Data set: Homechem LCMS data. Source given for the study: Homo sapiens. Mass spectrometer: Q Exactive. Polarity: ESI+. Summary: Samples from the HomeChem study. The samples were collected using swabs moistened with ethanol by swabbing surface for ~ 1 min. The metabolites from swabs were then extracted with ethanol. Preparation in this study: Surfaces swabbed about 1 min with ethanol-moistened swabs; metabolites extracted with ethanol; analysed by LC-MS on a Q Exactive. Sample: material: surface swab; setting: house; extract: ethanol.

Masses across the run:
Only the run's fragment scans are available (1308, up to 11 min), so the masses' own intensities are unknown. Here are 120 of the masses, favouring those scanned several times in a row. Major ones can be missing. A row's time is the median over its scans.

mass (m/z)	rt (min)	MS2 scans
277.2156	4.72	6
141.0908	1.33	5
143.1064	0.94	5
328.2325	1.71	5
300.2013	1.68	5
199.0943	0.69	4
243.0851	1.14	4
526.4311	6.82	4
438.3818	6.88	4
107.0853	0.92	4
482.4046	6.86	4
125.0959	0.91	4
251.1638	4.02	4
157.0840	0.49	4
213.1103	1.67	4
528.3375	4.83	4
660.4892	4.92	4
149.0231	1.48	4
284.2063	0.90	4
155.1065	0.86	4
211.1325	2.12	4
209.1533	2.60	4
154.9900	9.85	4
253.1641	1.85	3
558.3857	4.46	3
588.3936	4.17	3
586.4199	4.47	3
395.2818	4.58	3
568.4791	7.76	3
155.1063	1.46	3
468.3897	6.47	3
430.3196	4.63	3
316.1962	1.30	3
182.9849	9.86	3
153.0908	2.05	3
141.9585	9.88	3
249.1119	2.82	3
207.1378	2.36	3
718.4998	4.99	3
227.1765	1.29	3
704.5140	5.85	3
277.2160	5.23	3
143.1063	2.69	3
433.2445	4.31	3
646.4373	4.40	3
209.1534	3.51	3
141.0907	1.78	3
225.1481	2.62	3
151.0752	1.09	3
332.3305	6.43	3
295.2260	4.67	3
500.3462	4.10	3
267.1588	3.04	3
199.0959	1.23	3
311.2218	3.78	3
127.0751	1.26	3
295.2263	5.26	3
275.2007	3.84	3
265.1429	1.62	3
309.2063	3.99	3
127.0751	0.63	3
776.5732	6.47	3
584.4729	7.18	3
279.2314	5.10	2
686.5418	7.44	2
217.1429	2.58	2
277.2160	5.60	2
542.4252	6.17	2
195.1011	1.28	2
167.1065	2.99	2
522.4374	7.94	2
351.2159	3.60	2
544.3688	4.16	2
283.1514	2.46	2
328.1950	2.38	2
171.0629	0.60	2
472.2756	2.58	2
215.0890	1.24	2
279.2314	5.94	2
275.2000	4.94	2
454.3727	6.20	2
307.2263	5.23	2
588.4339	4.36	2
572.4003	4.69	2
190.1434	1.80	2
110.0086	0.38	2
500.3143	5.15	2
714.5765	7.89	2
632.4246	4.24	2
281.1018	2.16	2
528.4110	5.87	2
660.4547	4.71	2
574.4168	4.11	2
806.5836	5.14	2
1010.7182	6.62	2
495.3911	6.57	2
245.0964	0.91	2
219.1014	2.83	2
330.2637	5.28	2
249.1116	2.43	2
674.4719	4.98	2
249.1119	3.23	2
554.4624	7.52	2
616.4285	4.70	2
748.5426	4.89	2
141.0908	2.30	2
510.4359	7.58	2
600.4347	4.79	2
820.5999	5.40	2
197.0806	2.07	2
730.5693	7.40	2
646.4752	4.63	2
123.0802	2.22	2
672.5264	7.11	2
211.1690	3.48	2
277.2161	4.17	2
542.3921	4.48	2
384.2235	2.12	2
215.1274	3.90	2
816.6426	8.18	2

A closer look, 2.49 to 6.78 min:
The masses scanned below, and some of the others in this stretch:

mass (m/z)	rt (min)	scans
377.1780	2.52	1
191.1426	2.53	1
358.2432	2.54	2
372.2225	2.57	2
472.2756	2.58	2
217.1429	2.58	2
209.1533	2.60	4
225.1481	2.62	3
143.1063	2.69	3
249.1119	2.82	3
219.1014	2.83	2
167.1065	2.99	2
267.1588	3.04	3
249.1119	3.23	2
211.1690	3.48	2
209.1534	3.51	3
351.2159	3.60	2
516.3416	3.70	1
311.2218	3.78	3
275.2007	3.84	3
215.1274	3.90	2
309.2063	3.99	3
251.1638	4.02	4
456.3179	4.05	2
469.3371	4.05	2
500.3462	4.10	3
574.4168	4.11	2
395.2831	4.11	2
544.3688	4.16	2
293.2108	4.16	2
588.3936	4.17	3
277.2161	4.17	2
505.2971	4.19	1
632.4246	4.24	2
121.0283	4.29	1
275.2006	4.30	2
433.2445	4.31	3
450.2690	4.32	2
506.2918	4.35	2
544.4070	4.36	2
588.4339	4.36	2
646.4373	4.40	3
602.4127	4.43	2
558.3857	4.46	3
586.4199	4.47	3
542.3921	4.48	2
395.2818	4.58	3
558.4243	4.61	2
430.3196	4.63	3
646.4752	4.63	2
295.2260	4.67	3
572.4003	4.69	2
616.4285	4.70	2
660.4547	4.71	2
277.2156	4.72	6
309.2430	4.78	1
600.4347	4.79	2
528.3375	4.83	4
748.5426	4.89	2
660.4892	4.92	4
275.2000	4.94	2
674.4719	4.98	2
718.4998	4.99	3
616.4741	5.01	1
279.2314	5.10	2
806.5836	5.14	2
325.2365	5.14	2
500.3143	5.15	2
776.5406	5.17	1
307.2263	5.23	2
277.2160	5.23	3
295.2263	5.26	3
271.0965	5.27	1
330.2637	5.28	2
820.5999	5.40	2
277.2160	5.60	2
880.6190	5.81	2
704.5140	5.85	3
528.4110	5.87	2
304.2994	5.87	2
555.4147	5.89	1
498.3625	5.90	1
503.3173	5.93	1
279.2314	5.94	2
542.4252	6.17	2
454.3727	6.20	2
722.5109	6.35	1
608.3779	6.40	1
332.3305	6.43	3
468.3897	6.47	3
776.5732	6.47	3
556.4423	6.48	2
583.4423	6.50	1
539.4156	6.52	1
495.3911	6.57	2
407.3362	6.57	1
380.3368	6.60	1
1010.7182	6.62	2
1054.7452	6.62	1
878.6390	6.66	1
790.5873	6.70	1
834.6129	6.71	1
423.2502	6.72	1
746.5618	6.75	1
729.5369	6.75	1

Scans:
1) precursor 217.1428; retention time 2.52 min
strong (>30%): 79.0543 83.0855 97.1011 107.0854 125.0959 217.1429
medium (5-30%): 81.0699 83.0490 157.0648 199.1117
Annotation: A weak lead: MG 8:0;O, C11H22O5, [M+H-H2O]+.
Peak assignments: 217.1429: C11H21O4+ precursor | 125.0959: C8H13O+ (C3H8O3 lost) | 107.0854: C8H11+ | 97.1011: C7H13+ (C4H8O4 lost) | 83.0855: C6H11+ (C5H10O4 lost) | 83.0490: C5H7O+ (C6H14O3 lost) | 81.0699: C6H9+ (C5H12O4 lost) | 79.0543: C6H7+

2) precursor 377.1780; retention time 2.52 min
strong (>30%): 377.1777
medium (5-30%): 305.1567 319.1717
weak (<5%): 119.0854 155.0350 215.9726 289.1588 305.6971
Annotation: Ion C15H30NaO9+, likely [M+Na]+ of C15H30O9; structure open. Another ion of the same compound would help confirm this.
Peak assignments: 377.1777: C15H30NaO9+ precursor | 319.1717: C13H28NaO7+ (C2H2O2 lost) | 305.1567: C12H26NaO7+ (C3H4O2 lost) | 119.0854: C9H11+

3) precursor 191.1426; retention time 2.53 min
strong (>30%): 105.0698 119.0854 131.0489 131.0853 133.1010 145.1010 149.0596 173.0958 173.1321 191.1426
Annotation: Composition C13H19O+; not identified further.
Peak assignments: 191.1426: C13H19O+ precursor | 173.1321: C13H17+ (H2O lost) | 145.1010: C11H13+ (C2H6O lost) | 131.0853: C10H11+ (C3H8O lost) | 119.0854: C9H11+ (C4H8O lost) | 105.0698: C8H9+ (C5H10O lost)
Structure candidates for C13H18O [M+H]+, most likely first: 4-[(E)-but-2-enylidene]-3,5,5-trimethylcyclohex-2-en-1-one, CC=CC=C1C(C)=CC(=O)CC1(C)C, p=0.12 | 4-(6,6-dimethyl-2-bicyclo[3.1.1]hept-2-enyl)but-3-en-2-one, CC(=O)C=CC1=CCC2CC1C2(C)C, p=0.08 | other, p=0.80

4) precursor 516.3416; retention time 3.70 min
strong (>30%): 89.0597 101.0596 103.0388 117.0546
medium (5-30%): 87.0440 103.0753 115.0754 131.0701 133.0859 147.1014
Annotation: Small ions: 147.1014 C7H15O3+, 131.0701 C6H11O3+, 117.0546 C5H9O3+, 115.0754 C6H11O2+, 103.0753 C5H11O2+, 103.0388 C4H7O3+, 101.0596 C5H9O2+, 89.0597 C4H9O2+, 87.0440 C4H7O2+. Tentative formulas, best first: C25H52NNaO6P+, score 0.24. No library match.

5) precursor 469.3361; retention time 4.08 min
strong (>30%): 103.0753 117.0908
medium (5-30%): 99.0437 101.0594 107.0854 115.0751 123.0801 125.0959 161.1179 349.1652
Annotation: Ion formula probably C23H49O9+.
Peak assignments: 161.1179: C8H17O3+ | 125.0959: C8H13O+ | 123.0801: C8H11O+ | 117.0908: C6H13O2+ | 115.0751: C6H11O2+ | 107.0854: C8H11+ | 103.0753: C5H11O2+ | 101.0594: C5H9O2+ | 99.0437: C5H7O2+
Structure candidates for C23H48O9 [M+H]+, most likely first: CCOCC(O)COC(C)COC(C)COC(C)COC(C)COC(C)COC(C)CO, p=0.37 | other, p=0.63

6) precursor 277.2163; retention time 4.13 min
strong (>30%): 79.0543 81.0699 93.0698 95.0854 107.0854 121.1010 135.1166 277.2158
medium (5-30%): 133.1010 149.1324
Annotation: Composition C18H29O2+; not identified further.
Peak assignments: 277.2158: C18H29O2+ precursor | 149.1324: C11H17+ (C7H12O2 lost) | 135.1166: C10H15+ (C8H14O2 lost) | 121.1010: C9H13+ (C9H16O2 lost) | 107.0854: C8H11+ (C10H18O2 lost) | 95.0854: C7H11+ (C11H18O2 lost) | 93.0698: C7H9+ (C11H20O2 lost) | 81.0699: C6H9+ (C12H20O2 lost) | 79.0543: C6H7+ (C12H22O2 lost)

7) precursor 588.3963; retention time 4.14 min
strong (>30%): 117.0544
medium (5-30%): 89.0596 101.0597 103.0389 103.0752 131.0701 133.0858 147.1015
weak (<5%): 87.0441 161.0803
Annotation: Ion C27H58NO12+, likely [M+NH4]+ of C27H54O12; structure open. Likely class: Carboxylic acids and derivatives.
Peak assignments: 147.1015: C7H15O3+ | 131.0701: C6H11O3+ | 117.0544: C5H9O3+ | 103.0752: C5H11O2+ | 103.0389: C4H7O3+ | 101.0597: C5H9O2+ | 89.0596: C4H9O2+ | 87.0441: C4H7O2+
Structure candidates for C27H54O12 [M+NH4]+, most likely first: CCOCCOCCOCCOCCOCCOCCOCCOCCOCCOCCC(=O)OC(C)(C)C, p=0.04 | CCCCCCOCCOCCOCCOCCOCCOCCOCCOCCOCCOCC(=O)OC, p=0.04 | CCC(C)COCCOCCOCCOCCOCCOCCOCCOCCOCCOCCC(=O)OC, p=0.03 | CCCCOCCOCCOCCOCCOCCOCCOCCOCCOCCOCCC(=O)OCC, p=0.03 | other, p=0.86

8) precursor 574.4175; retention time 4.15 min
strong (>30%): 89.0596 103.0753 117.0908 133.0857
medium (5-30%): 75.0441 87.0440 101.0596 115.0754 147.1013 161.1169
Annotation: Ion C27H60NO11+, likely [M+NH4]+ of C27H56O11; structure open. Likely class: Organooxygen compounds.
Peak assignments: 161.1169: C8H17O3+ | 147.1013: C7H15O3+ | 117.0908: C6H13O2+ | 115.0754: C6H11O2+ | 103.0753: C5H11O2+ | 101.0596: C5H9O2+ | 89.0596: C4H9O2+ | 87.0440: C4H7O2+ | 75.0441: C3H7O2+

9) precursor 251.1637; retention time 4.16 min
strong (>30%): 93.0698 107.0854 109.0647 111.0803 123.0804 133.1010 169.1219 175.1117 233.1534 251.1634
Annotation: Ion C15H23O3+, likely [M+H]+ of C15H22O3; structure open.
Peak assignments: 251.1634: C15H23O3+ precursor | 233.1534: C15H21O2+ (H2O lost) | 175.1117: C12H15O+ (C3H8O2 lost) | 169.1219: C10H17O2+ (C5H6O lost) | 123.0804: C8H11O+ (C7H12O2 lost) | 111.0803: C7H11O+ (C8H12O2 lost) | 109.0647: C7H9O+ (C8H14O2 lost) | 107.0854: C8H11+ (C7H12O3 lost) | 93.0698: C7H9+ (C8H14O3 lost)

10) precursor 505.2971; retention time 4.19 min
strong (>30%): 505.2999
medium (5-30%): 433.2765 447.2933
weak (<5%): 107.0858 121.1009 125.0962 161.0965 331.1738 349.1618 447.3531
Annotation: Ion formula probably C23H46NaO10+. Another ion of the same compound would help confirm this.
Peak assignments: 505.2999: C23H46NaO10+ precursor | 433.2765: C20H42NaO8+ (C3H4O2 lost) | 161.0965: C11H13O+ | 125.0962: C8H13O+ | 121.1009: C9H13+ | 107.0858: C8H11+

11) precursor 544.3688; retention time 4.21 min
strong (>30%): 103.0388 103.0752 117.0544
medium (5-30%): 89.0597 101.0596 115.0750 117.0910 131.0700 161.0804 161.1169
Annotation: Ion C25H54NO11+, likely [M+NH4]+ of C25H50O11; structure open. Likely class: Carboxylic acids and derivatives.
Peak assignments: 161.1169: C8H17O3+ | 161.0804: C7H13O4+ | 131.0700: C6H11O3+ | 117.0910: C6H13O2+ | 117.0544: C5H9O3+ | 115.0750: C6H11O2+ | 103.0752: C5H11O2+ | 103.0388: C4H7O3+ | 101.0596: C5H9O2+ | 89.0597: C4H9O2+

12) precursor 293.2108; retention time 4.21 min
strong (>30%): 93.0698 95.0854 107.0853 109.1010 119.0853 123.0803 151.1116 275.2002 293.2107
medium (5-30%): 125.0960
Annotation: Composition C18H29O3+; not identified further. Likely class: Fatty Acyls.
Peak assignments: 293.2107: C18H29O3+ precursor | 275.2002: C18H27O2+ (H2O lost) | 151.1116: C10H15O+ (C8H14O2 lost) | 125.0960: C8H13O+ (C10H16O2 lost) | 123.0803: C8H11O+ (C10H18O2 lost) | 119.0853: C9H11+ (C9H18O3 lost) | 109.1010: C8H13+ (C10H16O3 lost) | 107.0853: C8H11+ (C10H18O3 lost) | 95.0854: C7H11+ (C11H18O3 lost) | 93.0698: C7H9+

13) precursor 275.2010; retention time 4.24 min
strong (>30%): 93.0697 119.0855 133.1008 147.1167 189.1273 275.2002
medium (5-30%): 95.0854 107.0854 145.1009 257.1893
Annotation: Composition C18H27O2+; not identified further.
Peak assignments: 275.2002: C18H27O2+ precursor | 257.1893: C18H25O+ (H2O lost) | 189.1273: C13H17O+ (C5H10O lost) | 147.1167: C11H15+ (C7H12O2 lost) | 145.1009: C11H13+ (C7H14O2 lost) | 119.0855: C9H11+ (C9H16O2 lost) | 107.0854: C8H11+ (C10H16O2 lost) | 95.0854: C7H11+ (C11H16O2 lost) | 93.0697: C7H9+ (C11H18O2 lost)

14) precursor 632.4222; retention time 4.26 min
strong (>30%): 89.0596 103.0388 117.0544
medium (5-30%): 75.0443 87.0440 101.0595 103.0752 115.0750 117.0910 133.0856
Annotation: Ion C29H62NO13+, likely [M+NH4]+ of C29H58O13; structure open.
Peak assignments: 117.0910: C6H13O2+ | 117.0544: C5H9O3+ | 115.0750: C6H11O2+ | 103.0752: C5H11O2+ | 103.0388: C4H7O3+ | 101.0595: C5H9O2+ | 89.0596: C4H9O2+ | 87.0440: C4H7O2+ | 75.0443: C3H7O2+

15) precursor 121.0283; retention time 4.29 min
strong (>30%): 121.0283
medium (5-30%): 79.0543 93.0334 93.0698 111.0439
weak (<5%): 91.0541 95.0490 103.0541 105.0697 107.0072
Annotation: Composition C7H5O2+; not identified further.

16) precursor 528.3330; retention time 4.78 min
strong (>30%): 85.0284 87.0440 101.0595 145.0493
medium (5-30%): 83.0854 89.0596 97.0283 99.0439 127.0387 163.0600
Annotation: Small ions: 163.0600 C6H11O5+, 145.0493 C6H9O4+, 127.0387 C6H7O3+, 101.0595 C5H9O2+, 99.0439 C5H7O2+, 97.0283 C5H5O2+, 89.0596 C4H9O2+, 87.0440 C4H7O2+, 85.0284 C4H5O2+, 83.0854 C6H11+. Tentative formulas, best first: C31H46NO6+, score 0.34. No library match.

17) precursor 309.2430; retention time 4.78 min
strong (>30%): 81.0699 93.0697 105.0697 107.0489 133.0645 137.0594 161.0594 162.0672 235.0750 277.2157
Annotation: Ion C19H33O3+, likely [M+H]+ of C19H32O3; structure open.
Peak assignments: 277.2157: C18H29O2+ (CH4O lost) | 137.0594: C8H9O2+ (C11H24O lost) | 133.0645: C9H9O+ | 107.0489: C7H7O+ | 105.0697: C8H9+ | 93.0697: C7H9+ | 81.0699: C6H9+

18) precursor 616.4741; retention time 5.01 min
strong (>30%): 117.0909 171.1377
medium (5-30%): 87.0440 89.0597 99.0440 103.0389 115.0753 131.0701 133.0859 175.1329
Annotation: Small ions: 171.1377 C10H19O2+, 131.0701 C6H11O3+, 117.0909 C6H13O2+, 115.0753 C6H11O2+, 103.0389 C4H7O3+, 99.0440 C5H7O2+, 89.0597 C4H9O2+, 87.0440 C4H7O2+. Formula: undetermined. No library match.

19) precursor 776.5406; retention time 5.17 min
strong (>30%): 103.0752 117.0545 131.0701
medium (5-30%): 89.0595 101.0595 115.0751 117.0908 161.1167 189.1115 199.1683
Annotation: Small ions: 161.1167 C8H17O3+, 131.0701 C6H11O3+, 117.0908 C6H13O2+, 117.0545 C5H9O3+, 115.0751 C6H11O2+, 103.0752 C5H11O2+, 101.0595 C5H9O2+, 89.0595 C4H9O2+. Formula: undetermined. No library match.

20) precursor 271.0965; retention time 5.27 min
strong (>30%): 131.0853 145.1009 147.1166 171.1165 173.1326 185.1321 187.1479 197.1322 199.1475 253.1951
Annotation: Small ions: 145.1009 C11H13+, 131.0853 C10H11+. Formula: undetermined. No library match.

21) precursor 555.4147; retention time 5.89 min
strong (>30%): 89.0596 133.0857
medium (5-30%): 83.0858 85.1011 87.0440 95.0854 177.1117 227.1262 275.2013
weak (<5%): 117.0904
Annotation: Small ions: 95.0854 C7H11+, 89.0596 C4H9O2+, 87.0440 C4H7O2+, 85.1011 C6H13+, 83.0858 C6H11+. Formula: undetermined. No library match.

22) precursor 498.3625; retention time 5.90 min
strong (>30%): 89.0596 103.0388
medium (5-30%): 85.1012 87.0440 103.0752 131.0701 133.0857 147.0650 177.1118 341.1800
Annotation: Tentatively CCCCCCCCCCOCCOCCOCCOCCOCCOCCOCC(=O)O or a related isomer (C24H48O9, [M+NH4]+).
Peak assignments: 341.1800: C14H29O9+ (C10H23N lost) | 177.1118: C8H17O4+ | 147.0650: C6H11O4+ | 131.0701: C6H11O3+ | 103.0752: C5H11O2+ | 103.0388: C4H7O3+ | 89.0596: C4H9O2+ | 87.0440: C4H7O2+ | 85.1012: C6H13+

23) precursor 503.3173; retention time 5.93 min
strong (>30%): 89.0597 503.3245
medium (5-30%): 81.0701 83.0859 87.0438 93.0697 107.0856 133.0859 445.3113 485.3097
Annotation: Comes out with scan 22, and together they fit one molecule, C24H48O9, as [M+NH4]+ there and [M+Na]+ here. Without that clue: Small ions: 107.0856 C8H11+, 93.0697 C7H9+, 89.0597 C4H9O2+, 87.0438 C4H7O2+, 83.0859 C6H11+, 81.0701 C6H9+. Formula: undetermined. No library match.

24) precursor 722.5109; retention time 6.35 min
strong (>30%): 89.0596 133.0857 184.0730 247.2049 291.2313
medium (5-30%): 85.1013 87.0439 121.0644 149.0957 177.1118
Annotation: Ion formula probably C41H73NO7P+. This spectrum alone may not be enough to confirm it.
Peak assignments: 291.2313: C19H31O2+ | 247.2049: C17H27O+ | 184.0730: C5H15NO4P+ | 149.0957: C10H13O+ | 121.0644: C8H9O+ | 87.0439: C4H7O2+ | 85.1013: C6H13+

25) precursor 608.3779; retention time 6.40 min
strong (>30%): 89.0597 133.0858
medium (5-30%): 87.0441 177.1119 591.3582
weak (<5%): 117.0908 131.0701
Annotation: Small ions: 89.0597 C4H9O2+, 87.0441 C4H7O2+. Tentative formulas, best first: C33H54NO9+, score 0.65. Top candidate: [M+NH4]+ of C33H50O9. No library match.

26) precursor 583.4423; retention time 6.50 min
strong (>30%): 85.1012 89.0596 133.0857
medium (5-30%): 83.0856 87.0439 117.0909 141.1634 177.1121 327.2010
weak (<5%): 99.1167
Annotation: Tentatively Polidocanol, CCCCCCCCCCCCOCCOCCOCCOCCOCCOCCOCCOCCOCCO or a related isomer (C30H62O10, [M+H]+). Likely class: Organooxygen compounds.
Peak assignments: 327.2010: C14H31O8+ | 177.1121: C8H17O4+ | 141.1634: C10H21+ | 117.0909: C6H13O2+ | 99.1167: C7H15+ | 89.0596: C4H9O2+ | 87.0439: C4H7O2+ | 85.1012: C6H13+ | 83.0856: C6H11+

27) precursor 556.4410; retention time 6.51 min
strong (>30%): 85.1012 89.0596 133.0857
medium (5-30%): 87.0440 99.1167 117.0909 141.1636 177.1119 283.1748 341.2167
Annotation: Tentatively Octaethylene glycol monododecyl ether, CCCCCCCCCCCCOCCOCCOCCOCCOCCOCCOCCOCCO or a related isomer (C28H58O9, [M+NH4]+). Likely class: Organooxygen compounds.
Peak assignments: 341.2167: C15H33O8+ | 283.1748: C12H27O7+ | 177.1119: C8H17O4+ | 141.1636: C10H21+ | 117.0909: C6H13O2+ | 99.1167: C7H15+ | 89.0596: C4H9O2+ | 87.0440: C4H7O2+ | 85.1012: C6H13+

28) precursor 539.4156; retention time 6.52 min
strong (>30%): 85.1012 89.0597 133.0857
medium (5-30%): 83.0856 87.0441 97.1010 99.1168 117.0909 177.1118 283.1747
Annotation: Elutes with scan 27, and the two masses fit one molecule, C28H58O9, as [M+NH4]+ there and [M+H]+ here. Tentatively Octaethylene glycol monododecyl ether, CCCCCCCCCCCCOCCOCCOCCOCCOCCOCCOCCOCCO or a related isomer (C28H58O9, [M+H]+). Likely class: Organooxygen compounds.
Peak assignments: 283.1747: C12H27O7+ | 177.1118: C8H17O4+ | 117.0909: C6H13O2+ | 99.1168: C7H15+ | 97.1010: C7H13+ | 89.0597: C4H9O2+ | 87.0441: C4H7O2+ | 85.1012: C6H13+ | 83.0856: C6H11+
Structure candidates for C28H58O9 [M+H]+, most likely first: Octaethylene glycol monododecyl ether, CCCCCCCCCCCCOCCOCCOCCOCCOCCOCCOCCOCCO, p=0.45 | CC(C)CC(C)CC(CC(C)C)OCCOCCOCCOCCOCCOCCOCCOCCO, p=0.05 | other, p=0.50

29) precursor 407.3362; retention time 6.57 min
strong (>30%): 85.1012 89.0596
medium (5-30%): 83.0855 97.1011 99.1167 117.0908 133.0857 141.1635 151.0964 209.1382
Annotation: Tentatively Laureth-5, CCCCCCCCCCCCOCCOCCOCCOCCOCCO or a related isomer (C22H46O6, [M+H]+). Likely class: Organooxygen compounds.
Peak assignments: 209.1382: C9H21O5+ (C13H26O lost) | 151.0964: C6H15O4+ | 141.1635: C10H21+ | 117.0908: C6H13O2+ | 99.1167: C7H15+ | 97.1011: C7H13+ | 85.1012: C6H13+ | 83.0855: C6H11+

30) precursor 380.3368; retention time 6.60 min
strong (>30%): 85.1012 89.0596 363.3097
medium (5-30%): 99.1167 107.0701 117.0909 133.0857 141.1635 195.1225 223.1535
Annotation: [M+NH4]+ of C20H42O5; probably 3,6,9,12-Tetraoxatetracosan-1-ol, CCCCCCCCCCCCOCCOCCOCCOCCO or a near isomer. Likely class: Organooxygen compounds.
Peak assignments: 363.3097: C20H43O5+ (NH3 lost) | 223.1535: C10H23O5+ (C10H23N lost) | 195.1225: C8H19O5+ (C12H27N lost) | 141.1635: C10H21+ | 117.0909: C6H13O2+ | 107.0701: C4H11O3+ | 99.1167: C7H15+ | 85.1012: C6H13+

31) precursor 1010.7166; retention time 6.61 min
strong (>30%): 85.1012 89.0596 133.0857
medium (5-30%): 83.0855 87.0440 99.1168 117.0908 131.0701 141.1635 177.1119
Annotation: Ion C49H104NO19+, likely [M+NH4]+ of C49H100O19; structure open. Likely class: Organooxygen compounds.
Peak assignments: 177.1119: C8H17O4+ | 141.1635: C10H21+ | 131.0701: C6H11O3+ | 117.0908: C6H13O2+ | 99.1168: C7H15+ | 89.0596: C4H9O2+ | 87.0440: C4H7O2+ | 85.1012: C6H13+ | 83.0855: C6H11+
Structure candidates for C49H100O19 [M+NH4]+, most likely first: CCCCCCCCCCOCC(C)OCC(C)OCC(C)OCCOCCOCCOCCOCCOCCOCCOCCOCCOCCOCCOCCOCCOCCOCCO (in silico), p=0.16 | CCCCCCCCCCCCCOCCOCCOCCOCCOCCOCCOCCOCCOCCOCCOCCOCCOCCOCCOCCOCCOCCOCCO, p=0.04 | CC(C)CCCCCCCCCCOCCOCCOCCOCCOCCOCCOCCOCCOCCOCCOCCOCCOCCOCCOCCOCCOCCOCCO, p=0.03 | other, p=0.77

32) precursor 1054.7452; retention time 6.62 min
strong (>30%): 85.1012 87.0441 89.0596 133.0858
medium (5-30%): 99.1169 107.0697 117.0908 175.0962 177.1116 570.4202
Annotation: Ion formula probably C51H108NO20+.
Peak assignments: 177.1116: C8H17O4+ | 175.0962: C8H15O4+ | 117.0908: C6H13O2+ | 107.0697: C4H11O3+ | 99.1169: C7H15+ | 89.0596: C4H9O2+ | 87.0441: C4H7O2+ | 85.1012: C6H13+
Structure candidates for C51H104O20 [M+NH4]+, most likely first: CCCCCCCCCCOCC(C)OCC(C)OCC(C)OCCOCCOCCOCCOCCOCCOCCOCCOCCOCCOCCOCCOCCOCCOCCOCCO (in silico), p=0.16 | other, p=0.84

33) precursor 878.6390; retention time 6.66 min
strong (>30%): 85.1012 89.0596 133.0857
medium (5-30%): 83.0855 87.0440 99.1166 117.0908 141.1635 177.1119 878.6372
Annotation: Tentatively CCCCCCCCCCCCCOCCOCCOCCOCCOCCOCCOCCOCCOCCOCCOCCOCCOCCOCCOCCO or a related isomer (C43H88O16, [M+NH4]+). Likely class: Organooxygen compounds.
Peak assignments: 878.6372: C43H92NO16+ precursor | 177.1119: C8H17O4+ | 141.1635: C10H21+ | 117.0908: C6H13O2+ | 99.1166: C7H15+ | 89.0596: C4H9O2+ | 87.0440: C4H7O2+ | 85.1012: C6H13+ | 83.0855: C6H11+
Structure candidates for C43H88O16 [M+NH4]+, most likely first: CCCCCCCCCCCCCOCCOCCOCCOCCOCCOCCOCCOCCOCCOCCOCCOCCOCCOCCOCCO, p=0.15 | other, p=0.85

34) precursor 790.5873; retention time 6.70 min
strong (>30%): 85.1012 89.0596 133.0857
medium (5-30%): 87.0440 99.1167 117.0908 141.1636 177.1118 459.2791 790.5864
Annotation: Ion C39H84NO14+, likely [M+NH4]+ of C39H80O14; structure open.
Peak assignments: 790.5864: C39H84NO14+ precursor | 459.2791: C20H43O11+ | 177.1118: C8H17O4+ | 141.1636: C10H21+ | 117.0908: C6H13O2+ | 99.1167: C7H15+ | 89.0596: C4H9O2+ | 87.0440: C4H7O2+ | 85.1012: C6H13+
Structure candidates for C39H80O14 [M+NH4]+, most likely first: CCCCCCCCCCCCCOCCOCCOCCOCCOCCOCCOCCOCCOCCOCCOCCOCCOCCO, p=0.45 | CC(C)CCCCCCCCCCOCCOCCOCCOCCOCCOCCOCCOCCOCCOCCOCCOCCOCCO, p=0.05 | other, p=0.50

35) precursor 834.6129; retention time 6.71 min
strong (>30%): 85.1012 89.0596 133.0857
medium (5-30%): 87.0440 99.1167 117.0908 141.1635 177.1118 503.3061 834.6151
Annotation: Tentatively CCCCCCCCCCCCCOCCOCCOCCOCCOCCOCCOCCOCCOCCOCCOCCOCCOCCOCCO or a related isomer (C41H84O15, [M+NH4]+). Likely class: Organooxygen compounds.
Peak assignments: 834.6151: C41H88NO15+ precursor | 503.3061: C22H47O12+ | 177.1118: C8H17O4+ | 141.1635: C10H21+ | 117.0908: C6H13O2+ | 99.1167: C7H15+ | 89.0596: C4H9O2+ | 87.0440: C4H7O2+ | 85.1012: C6H13+
Structure candidates for C41H84O15 [M+NH4]+, most likely first: CCCCCCCCCCCCCOCCOCCOCCOCCOCCOCCOCCOCCOCCOCCOCCOCCOCCOCCO, p=0.37 | CC(C)CCCCCCCCCCOCCOCCOCCOCCOCCOCCOCCOCCOCCOCCOCCOCCOCCOCCO, p=0.05 | other, p=0.58

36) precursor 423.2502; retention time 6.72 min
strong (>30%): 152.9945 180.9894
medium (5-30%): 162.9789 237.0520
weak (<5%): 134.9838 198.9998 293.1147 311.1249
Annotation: Tentatively dibutyl 2-dibutoxyphosphorylbutanedioate, CCCCOC(=O)CC(C(=O)OCCCC)P(=O)(OCCCC)OCCCC (C20H39O7P, [M+H]+).
Peak assignments: 237.0520: C8H14O6P+ (C12H26O lost) | 198.9998: C4H8O7P+ | 180.9894: C4H6O6P+ | 162.9789: C4H4O5P+ | 152.9945: C3H6O5P+ | 134.9838: C3H4O4P+
Structure candidates for C20H39O7P [M+H]+, most likely first: dibutyl 2-dibutoxyphosphorylbutanedioate, CCCCOC(=O)CC(C(=O)OCCCC)P(=O)(OCCCC)OCCCC, p=0.64 | other, p=0.36

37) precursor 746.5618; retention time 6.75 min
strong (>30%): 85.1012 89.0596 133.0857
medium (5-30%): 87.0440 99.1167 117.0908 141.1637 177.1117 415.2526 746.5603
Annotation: Ion C37H80NO13+, likely [M+NH4]+ of C37H76O13; structure open.
Peak assignments: 746.5603: C37H80NO13+ precursor | 415.2526: C18H39O10+ | 177.1117: C8H17O4+ | 141.1637: C10H21+ | 117.0908: C6H13O2+ | 99.1167: C7H15+ | 89.0596: C4H9O2+ | 87.0440: C4H7O2+ | 85.1012: C6H13+
Structure candidates for C37H76O13 [M+NH4]+, most likely first: CCCCCCCCCCCCCOCCOCCOCCOCCOCCOCCOCCOCCOCCOCCOCCOCCO, p=0.37 | CC(C)CCCCCCCCCCOCCOCCOCCOCCOCCOCCOCCOCCOCCOCCOCCOCCO, p=0.04 | other, p=0.59

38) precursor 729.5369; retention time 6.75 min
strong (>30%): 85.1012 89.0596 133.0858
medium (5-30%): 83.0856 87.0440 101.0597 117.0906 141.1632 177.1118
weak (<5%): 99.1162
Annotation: Appears at about the same time as scan 37, and the two masses fit one molecule, C37H76O13, as [M+NH4]+ there and [M+H]+ here. So this ion is probably C37H77O13+.
Peak assignments: 177.1118: C8H17O4+ | 141.1632: C10H21+ | 117.0906: C6H13O2+ | 101.0597: C5H9O2+ | 99.1162: C7H15+ | 89.0596: C4H9O2+ | 87.0440: C4H7O2+ | 85.1012: C6H13+ | 83.0856: C6H11+
Structure candidates for C37H76O13 [M+H]+, most likely first: CCCCCCCCCCCCCOCCOCCOCCOCCOCCOCCOCCOCCOCCOCCOCCOCCO, p=0.29 | CC(C)CCCCCCCCCCOCCOCCOCCOCCOCCOCCOCCOCCOCCOCCOCCOCCO, p=0.03 | other, p=0.68

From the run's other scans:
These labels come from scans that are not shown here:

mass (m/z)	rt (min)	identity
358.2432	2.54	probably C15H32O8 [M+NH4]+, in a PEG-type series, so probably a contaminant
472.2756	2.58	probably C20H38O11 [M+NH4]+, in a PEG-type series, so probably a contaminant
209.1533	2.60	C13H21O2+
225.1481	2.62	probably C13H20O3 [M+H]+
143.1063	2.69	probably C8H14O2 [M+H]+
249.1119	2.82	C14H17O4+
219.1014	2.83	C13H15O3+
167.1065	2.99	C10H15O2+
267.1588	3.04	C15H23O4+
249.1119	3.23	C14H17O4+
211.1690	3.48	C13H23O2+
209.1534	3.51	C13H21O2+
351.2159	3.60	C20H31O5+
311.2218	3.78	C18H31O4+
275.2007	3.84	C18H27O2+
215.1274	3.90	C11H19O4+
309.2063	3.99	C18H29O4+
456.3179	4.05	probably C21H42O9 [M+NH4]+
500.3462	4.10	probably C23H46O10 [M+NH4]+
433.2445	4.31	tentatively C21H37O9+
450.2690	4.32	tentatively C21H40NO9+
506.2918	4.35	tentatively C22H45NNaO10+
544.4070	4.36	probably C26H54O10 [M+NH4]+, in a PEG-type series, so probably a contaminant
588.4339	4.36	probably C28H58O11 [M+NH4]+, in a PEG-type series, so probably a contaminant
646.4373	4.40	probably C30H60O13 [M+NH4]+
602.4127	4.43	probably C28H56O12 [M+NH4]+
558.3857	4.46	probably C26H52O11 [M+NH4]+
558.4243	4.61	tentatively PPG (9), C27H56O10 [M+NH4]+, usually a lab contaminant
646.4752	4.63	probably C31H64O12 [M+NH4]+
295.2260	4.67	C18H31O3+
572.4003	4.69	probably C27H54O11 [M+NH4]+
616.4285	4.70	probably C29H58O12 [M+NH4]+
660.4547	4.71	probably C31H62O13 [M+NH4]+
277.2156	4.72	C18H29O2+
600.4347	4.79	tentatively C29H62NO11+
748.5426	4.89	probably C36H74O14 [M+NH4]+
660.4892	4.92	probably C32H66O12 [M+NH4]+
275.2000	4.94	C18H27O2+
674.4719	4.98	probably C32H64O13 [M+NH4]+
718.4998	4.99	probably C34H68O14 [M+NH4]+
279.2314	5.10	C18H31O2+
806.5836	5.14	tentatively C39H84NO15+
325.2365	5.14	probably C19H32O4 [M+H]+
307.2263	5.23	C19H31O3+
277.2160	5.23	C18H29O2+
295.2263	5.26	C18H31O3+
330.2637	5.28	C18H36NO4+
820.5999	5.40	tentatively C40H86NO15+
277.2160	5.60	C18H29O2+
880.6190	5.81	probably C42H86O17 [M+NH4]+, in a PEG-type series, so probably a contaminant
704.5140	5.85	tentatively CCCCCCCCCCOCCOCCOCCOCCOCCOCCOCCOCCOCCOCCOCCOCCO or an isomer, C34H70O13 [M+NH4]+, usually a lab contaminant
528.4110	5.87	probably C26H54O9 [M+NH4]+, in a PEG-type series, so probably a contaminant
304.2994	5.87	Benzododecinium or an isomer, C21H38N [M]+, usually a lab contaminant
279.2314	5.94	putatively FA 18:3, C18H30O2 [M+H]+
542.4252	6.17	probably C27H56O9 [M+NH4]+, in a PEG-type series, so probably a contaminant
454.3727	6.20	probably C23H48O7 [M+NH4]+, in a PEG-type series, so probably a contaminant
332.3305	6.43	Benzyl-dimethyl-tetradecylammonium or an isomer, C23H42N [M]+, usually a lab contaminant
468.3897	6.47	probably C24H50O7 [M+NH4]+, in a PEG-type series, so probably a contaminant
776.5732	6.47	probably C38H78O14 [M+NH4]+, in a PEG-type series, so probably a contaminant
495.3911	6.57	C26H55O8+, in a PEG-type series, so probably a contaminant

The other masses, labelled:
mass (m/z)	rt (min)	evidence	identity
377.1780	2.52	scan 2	probably C15H30O9 [M+Na]+
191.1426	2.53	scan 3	C13H19O+
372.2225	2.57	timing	probably [M+NH4]+ of the molecule that gives 377.1780 (C15H30O9)
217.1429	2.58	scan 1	tentatively MG 8:0;O, C11H22O5 [M+H-H2O]+
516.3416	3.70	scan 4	unassigned
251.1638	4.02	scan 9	probably C15H22O3 [M+H]+
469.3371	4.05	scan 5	tentatively C23H49O9+
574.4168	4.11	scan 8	probably C27H56O11 [M+NH4]+
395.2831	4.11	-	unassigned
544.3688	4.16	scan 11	probably C25H50O11 [M+NH4]+
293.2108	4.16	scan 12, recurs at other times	C18H29O3+ (perhaps background, or a peak's tail)
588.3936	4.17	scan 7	probably C27H54O12 [M+NH4]+
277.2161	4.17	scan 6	C18H29O2+
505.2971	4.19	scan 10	tentatively C23H46NaO10+
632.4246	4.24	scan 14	probably C29H58O13 [M+NH4]+
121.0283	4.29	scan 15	probably C7H5O2+
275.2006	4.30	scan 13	C18H27O2+
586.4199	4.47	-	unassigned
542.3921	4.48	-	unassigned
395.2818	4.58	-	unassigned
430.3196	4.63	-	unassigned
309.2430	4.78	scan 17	probably C19H32O3 [M+H]+
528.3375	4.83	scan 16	unassigned
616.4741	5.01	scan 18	unassigned
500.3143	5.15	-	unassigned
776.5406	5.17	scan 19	unassigned
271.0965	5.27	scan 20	unassigned
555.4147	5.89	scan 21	unassigned
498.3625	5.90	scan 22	tentatively CCCCCCCCCCOCCOCCOCCOCCOCCOCCOCC(=O)O or an isomer, C24H48O9 [M+NH4]+, usually a lab contaminant
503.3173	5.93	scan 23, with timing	probably [M+Na]+ of the molecule that gives 498.3625 (tentatively CCCCCCCCCCOCCOCCOCCOCCOCCOCCOCC(=O)O or an isomer), usually a lab contaminant
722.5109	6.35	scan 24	tentatively C41H73NO7P+
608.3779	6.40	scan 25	unassigned
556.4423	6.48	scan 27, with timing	probably [M+NH4]+ of the molecule that gives 539.4156 (tentatively Octaethylene glycol monododecyl ether or an isomer), usually a lab contaminant
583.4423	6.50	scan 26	tentatively Polidocanol or an isomer, C30H62O10 [M+H]+, usually a lab contaminant
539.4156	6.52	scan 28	tentatively Octaethylene glycol monododecyl ether or an isomer, C28H58O9 [M+H]+, usually a lab contaminant
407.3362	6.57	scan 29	tentatively Laureth-5 or an isomer, C22H46O6 [M+H]+, usually a lab contaminant
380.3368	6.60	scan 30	likely 3,6,9,12-Tetraoxatetracosan-1-ol or an isomer, C20H42O5 [M+NH4]+, usually a lab contaminant
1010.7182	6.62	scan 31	probably C49H100O19 [M+NH4]+
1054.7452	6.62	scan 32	tentatively C51H108NO20+
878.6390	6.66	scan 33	tentatively CCCCCCCCCCCCCOCCOCCOCCOCCOCCOCCOCCOCCOCCOCCOCCOCCOCCOCCOCCO or an isomer, C43H88O16 [M+NH4]+, usually a lab contaminant
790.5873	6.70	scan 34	probably C39H80O14 [M+NH4]+
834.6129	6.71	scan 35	tentatively CCCCCCCCCCCCCOCCOCCOCCOCCOCCOCCOCCOCCOCCOCCOCCOCCOCCOCCO or an isomer, C41H84O15 [M+NH4]+, usually a lab contaminant
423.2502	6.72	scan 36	tentatively dibutyl 2-dibutoxyphosphorylbutanedioate, C20H39O7P [M+H]+, usually a lab contaminant
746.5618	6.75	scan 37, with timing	probably [M+NH4]+ of the molecule that gives 729.5369 (C37H76O13)
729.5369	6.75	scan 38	probably C37H76O13 [M+H]+

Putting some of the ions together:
- At 2.52 min, 2 masses probably come from one molecule, C15H30O9: 377.1780 [M+Na]+ and 372.2225 [M+NH4]+.
- At 5.90 min, 2 masses probably come from one molecule, tentatively CCCCCCCCCCOCCOCCOCCOCCOCCOCCOCC(=O)O or an isomer (C24H48O9), usually a lab contaminant: 498.3625 [M+NH4]+ and 503.3173 [M+Na]+.
- At 6.52 min, 2 masses probably come from one molecule, tentatively Octaethylene glycol monododecyl ether or an isomer (C28H58O9), usually a lab contaminant: 539.4156 [M+H]+ and 556.4423 [M+NH4]+.
- At 6.75 min, 2 masses probably come from one molecule, C37H76O13: 729.5369 [M+H]+ and 746.5618 [M+NH4]+.